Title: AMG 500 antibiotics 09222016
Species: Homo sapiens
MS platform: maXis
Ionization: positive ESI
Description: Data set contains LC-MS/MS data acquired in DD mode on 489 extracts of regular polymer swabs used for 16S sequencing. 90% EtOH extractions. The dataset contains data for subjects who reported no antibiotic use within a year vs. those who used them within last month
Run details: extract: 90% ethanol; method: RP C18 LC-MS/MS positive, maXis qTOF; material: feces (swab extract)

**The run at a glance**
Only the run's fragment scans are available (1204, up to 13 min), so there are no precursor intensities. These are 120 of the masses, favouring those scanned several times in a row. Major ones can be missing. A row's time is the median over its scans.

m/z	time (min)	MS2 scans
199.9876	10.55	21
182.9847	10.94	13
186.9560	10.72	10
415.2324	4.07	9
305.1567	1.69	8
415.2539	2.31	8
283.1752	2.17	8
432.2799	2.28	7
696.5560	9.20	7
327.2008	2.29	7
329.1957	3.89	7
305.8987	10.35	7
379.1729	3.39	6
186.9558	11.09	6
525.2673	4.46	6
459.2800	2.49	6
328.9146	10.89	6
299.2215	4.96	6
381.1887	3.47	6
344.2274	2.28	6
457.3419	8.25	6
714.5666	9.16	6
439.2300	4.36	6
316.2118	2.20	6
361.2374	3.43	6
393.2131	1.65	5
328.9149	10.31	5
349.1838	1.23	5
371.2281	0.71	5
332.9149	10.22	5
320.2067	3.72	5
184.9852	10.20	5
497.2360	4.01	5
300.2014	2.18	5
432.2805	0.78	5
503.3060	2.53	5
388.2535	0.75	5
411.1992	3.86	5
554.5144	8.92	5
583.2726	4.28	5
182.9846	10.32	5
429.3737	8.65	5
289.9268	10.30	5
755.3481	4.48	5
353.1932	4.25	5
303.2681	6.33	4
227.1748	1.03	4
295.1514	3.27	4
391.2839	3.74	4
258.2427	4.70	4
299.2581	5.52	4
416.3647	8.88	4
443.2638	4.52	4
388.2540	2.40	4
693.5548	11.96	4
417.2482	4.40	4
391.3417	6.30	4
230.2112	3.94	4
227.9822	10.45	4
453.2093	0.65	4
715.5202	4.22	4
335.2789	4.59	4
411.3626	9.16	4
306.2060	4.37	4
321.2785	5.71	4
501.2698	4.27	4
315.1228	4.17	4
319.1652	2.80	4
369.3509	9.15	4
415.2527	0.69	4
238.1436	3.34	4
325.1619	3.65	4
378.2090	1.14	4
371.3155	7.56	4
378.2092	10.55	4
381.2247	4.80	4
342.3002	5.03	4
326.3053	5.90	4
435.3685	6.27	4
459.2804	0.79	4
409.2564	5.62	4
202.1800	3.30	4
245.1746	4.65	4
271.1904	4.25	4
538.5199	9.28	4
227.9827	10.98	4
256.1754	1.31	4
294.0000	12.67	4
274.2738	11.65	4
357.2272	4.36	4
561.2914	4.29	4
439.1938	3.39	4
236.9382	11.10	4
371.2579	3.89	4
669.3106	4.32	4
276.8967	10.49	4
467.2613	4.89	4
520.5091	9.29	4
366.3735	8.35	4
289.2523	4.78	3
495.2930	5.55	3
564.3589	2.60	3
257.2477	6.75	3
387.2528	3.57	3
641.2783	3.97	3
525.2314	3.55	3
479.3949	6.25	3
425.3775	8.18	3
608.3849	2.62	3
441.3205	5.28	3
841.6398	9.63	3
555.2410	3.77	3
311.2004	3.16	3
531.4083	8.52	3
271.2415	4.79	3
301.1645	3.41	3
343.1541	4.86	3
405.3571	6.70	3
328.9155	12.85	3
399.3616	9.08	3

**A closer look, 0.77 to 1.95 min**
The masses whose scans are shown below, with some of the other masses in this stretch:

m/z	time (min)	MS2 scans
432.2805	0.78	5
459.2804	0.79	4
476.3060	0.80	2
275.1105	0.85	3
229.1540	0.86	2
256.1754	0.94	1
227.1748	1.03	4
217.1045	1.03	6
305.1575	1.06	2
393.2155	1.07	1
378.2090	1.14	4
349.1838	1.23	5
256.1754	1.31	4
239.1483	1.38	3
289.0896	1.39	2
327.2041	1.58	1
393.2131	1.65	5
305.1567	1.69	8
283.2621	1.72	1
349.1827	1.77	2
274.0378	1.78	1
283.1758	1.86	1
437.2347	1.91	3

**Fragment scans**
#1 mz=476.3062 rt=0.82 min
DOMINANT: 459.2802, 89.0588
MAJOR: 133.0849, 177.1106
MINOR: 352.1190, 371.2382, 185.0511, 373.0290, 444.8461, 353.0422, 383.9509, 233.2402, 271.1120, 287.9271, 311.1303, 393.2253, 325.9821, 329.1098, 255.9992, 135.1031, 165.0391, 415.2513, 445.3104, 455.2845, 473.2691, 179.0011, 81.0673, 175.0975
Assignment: Fragment formulas: 177.1106 C8H17O4+, 165.0391 C5H9O6+, 133.0849 C6H13O3+, 89.0588 C4H9O2+. Ion formula probably C20H46NO11+.

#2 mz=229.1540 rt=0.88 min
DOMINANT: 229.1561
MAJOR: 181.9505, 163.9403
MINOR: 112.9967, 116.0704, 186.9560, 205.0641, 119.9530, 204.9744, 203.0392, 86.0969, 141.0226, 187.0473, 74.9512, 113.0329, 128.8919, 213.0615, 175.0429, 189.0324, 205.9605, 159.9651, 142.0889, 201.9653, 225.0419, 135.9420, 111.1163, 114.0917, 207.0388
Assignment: Fragments with one fitting formula: 116.0704 C5H10NO2+, 111.1163 C8H15+.

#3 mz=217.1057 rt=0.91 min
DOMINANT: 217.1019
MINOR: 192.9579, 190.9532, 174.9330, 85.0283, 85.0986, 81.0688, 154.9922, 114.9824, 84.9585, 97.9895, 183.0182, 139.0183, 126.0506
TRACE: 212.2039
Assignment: Fragments with one fitting formula: 85.0283 C4H5O2+, 81.0688 C6H9+.

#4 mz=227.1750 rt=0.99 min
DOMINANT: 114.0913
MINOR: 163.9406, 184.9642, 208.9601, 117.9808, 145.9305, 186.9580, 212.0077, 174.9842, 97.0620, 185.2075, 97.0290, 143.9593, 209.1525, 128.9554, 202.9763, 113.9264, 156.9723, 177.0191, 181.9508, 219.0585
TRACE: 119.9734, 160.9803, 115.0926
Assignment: Ion formula probably C12H23N2O2+.

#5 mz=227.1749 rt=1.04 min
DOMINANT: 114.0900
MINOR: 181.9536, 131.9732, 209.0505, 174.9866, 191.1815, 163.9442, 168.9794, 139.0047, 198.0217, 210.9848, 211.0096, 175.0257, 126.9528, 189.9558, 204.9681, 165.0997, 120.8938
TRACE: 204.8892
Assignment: Ion formula probably C12H23N2O2+.

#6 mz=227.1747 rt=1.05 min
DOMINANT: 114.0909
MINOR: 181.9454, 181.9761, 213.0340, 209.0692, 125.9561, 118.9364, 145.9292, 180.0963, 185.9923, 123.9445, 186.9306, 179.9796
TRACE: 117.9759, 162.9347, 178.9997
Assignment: Ion formula probably C12H23N2O2+. This scan alone may not settle the call.

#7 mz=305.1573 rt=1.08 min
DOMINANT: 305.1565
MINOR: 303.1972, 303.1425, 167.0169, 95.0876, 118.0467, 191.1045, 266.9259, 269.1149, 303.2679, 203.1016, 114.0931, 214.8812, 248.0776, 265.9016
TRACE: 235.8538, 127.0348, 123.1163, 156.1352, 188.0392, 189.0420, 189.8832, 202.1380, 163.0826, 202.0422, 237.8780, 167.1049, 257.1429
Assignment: Ion formula probably C12H26NaO7+. This ion alone may not settle the call.

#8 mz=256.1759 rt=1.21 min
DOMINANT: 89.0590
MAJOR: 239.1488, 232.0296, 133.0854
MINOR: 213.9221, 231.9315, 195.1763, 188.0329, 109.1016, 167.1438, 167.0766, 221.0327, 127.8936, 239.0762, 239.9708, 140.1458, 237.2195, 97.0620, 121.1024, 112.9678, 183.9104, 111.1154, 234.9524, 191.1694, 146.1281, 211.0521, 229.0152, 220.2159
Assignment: Losses from the precursor: NH3 to 239.1488. Fragments with one fitting formula: 146.1281 C6H16N3O+.

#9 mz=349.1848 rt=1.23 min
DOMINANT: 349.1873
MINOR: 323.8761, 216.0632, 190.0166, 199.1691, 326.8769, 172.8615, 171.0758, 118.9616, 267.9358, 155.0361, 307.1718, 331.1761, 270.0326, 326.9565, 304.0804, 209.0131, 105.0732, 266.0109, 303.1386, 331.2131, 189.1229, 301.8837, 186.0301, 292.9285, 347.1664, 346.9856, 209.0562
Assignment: Losses from the precursor: C2H2O to 307.1718. Fragments with one fitting formula: 171.0758 C7H11N2O3+.

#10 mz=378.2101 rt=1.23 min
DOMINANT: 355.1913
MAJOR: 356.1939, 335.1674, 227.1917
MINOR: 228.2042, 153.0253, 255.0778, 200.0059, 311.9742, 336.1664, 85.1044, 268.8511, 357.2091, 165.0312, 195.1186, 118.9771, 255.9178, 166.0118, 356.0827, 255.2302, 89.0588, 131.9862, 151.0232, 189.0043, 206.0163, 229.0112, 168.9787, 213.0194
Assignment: Fragments with one fitting formula: 89.0588 C4H9O2+.

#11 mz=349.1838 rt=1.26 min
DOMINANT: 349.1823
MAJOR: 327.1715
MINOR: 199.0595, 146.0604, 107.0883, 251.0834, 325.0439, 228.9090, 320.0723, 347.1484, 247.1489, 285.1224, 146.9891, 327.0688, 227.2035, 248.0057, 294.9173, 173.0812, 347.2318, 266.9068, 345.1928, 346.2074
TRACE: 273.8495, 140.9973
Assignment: Ion formula probably C14H30NaO8+. This ion alone may not settle the call. Some main peaks are unassigned, so the spectrum may be mixed.

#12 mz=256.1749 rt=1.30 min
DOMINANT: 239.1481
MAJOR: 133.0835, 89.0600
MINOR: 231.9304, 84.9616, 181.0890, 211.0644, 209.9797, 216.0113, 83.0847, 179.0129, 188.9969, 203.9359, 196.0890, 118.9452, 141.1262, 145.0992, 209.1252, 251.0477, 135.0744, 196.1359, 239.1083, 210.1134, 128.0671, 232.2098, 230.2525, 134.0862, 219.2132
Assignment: Losses from the precursor: NH3 to 239.1481. Ion formula probably C10H26NO6+. This ion alone may not settle the call.

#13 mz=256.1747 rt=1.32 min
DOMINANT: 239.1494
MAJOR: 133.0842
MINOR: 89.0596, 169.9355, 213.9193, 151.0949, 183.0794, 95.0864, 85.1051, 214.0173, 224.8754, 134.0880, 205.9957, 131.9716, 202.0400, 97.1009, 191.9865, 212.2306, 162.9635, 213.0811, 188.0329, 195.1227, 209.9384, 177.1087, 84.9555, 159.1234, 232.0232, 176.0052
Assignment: Fragments with one fitting formula: 159.1234 C6H15N4O+, 97.1009 C7H13+.

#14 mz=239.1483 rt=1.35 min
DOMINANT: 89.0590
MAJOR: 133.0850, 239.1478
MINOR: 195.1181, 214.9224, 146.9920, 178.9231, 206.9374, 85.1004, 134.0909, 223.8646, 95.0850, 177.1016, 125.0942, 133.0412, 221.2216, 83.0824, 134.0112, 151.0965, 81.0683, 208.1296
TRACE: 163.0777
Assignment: Fragments: 151.0965 C6H15O4+, 133.0850 C6H13O3+, 95.0850 C7H11+, 89.0590 C4H9O2+, 85.1004 C6H13+. Tentatively pentaethylene glycol, OCCOCCOCCOCCOCCO or a related isomer (C10H22O6, [M+H]+).
Structure candidates for C10H22O6 [M+H]+, most likely first: pentaethylene glycol, OCCOCCOCCOCCOCCO 0.44 | other 0.56

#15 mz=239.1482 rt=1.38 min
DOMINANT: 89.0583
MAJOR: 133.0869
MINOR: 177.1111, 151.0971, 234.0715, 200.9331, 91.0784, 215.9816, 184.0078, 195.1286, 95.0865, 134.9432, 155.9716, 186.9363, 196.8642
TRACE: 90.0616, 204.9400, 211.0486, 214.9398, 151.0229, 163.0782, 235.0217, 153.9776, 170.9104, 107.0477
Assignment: Fragment formulas: 177.1111 C8H17O4+, 89.0583 C4H9O2+. Tentatively pentaethylene glycol, OCCOCCOCCOCCOCCO or a related isomer (C10H22O6, [M+H]+).
Structure candidates for C10H22O6 [M+H]+, most likely first: pentaethylene glycol, OCCOCCOCCOCCOCCO 0.45 | other 0.55

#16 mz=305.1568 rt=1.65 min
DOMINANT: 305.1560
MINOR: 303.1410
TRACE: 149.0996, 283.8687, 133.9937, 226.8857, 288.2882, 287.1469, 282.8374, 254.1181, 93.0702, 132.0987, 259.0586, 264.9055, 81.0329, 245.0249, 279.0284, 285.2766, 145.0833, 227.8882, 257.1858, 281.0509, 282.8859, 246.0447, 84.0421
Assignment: Ion formula probably C12H26NaO7+. This ion alone may not settle the call.

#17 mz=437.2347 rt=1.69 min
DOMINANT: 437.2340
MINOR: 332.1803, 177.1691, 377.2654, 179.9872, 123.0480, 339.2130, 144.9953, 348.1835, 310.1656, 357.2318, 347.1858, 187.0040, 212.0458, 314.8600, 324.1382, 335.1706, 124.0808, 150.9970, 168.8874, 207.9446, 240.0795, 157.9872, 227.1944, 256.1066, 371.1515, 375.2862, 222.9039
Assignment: Composition C18H38NaO10+; not identified further. This ion alone may not settle the call.

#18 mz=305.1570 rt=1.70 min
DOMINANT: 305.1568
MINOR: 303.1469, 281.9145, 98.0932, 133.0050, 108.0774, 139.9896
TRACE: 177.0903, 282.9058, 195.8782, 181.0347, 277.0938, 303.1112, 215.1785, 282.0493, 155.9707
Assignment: Ion formula probably C12H26NaO7+. This ion alone may not settle the call.

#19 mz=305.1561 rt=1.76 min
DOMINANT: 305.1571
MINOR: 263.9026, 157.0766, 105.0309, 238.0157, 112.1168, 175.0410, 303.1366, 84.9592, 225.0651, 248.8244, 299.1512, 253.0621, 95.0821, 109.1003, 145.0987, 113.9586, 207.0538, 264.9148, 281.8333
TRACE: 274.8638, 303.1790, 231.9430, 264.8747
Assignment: Ion formula probably C12H26NaO7+. This ion alone may not settle the call.

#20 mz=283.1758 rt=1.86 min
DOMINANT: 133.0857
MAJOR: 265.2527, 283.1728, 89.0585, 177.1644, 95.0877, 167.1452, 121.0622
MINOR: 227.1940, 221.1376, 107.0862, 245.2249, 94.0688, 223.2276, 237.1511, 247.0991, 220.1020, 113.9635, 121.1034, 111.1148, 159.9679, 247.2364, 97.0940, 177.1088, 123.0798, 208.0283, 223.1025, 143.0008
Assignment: Ion formula probably C12H27O7+. This scan alone may not settle the call. Some main peaks are unassigned, so the spectrum may be mixed.

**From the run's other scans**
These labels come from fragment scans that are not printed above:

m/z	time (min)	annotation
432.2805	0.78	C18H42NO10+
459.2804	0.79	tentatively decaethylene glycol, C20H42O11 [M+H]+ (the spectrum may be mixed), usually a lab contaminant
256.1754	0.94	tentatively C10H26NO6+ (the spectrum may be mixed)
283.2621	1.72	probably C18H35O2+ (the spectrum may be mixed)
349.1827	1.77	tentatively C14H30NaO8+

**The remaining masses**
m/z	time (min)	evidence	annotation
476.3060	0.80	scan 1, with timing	probably [M+NH4]+ of the molecule that gives 459.2804 (tentatively decaethylene glycol), usually a lab contaminant
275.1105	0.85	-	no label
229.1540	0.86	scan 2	no label
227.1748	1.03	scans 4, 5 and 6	tentatively C12H23N2O2+
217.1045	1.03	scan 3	no label
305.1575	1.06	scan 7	tentatively C12H26NaO7+
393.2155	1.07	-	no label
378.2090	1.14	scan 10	no label
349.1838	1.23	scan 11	tentatively C14H30NaO8+ (the spectrum may be mixed)
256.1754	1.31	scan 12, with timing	probably [M+NH4]+ of the molecule that gives 239.1483 (tentatively pentaethylene glycol or an isomer), usually a lab contaminant
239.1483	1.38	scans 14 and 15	tentatively pentaethylene glycol or an isomer, C10H22O6 [M+H]+, usually a lab contaminant
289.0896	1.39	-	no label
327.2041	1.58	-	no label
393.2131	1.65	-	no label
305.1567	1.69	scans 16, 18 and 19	tentatively C12H26NaO7+
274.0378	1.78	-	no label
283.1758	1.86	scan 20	tentatively C12H27O7+ (the spectrum may be mixed), in a PEG-type series, so probably a contaminant
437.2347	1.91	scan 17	probably C18H38NaO10+

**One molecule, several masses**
- At 0.79 min, 2 masses probably come from one molecule, tentatively decaethylene glycol (C20H42O11), usually a lab contaminant: 459.2804 [M+H]+ and 476.3060 [M+NH4]+.
- At 1.38 min, 2 masses probably come from one molecule, tentatively pentaethylene glycol or an isomer (C10H22O6), usually a lab contaminant: 239.1483 [M+H]+ and 256.1754 [M+NH4]+.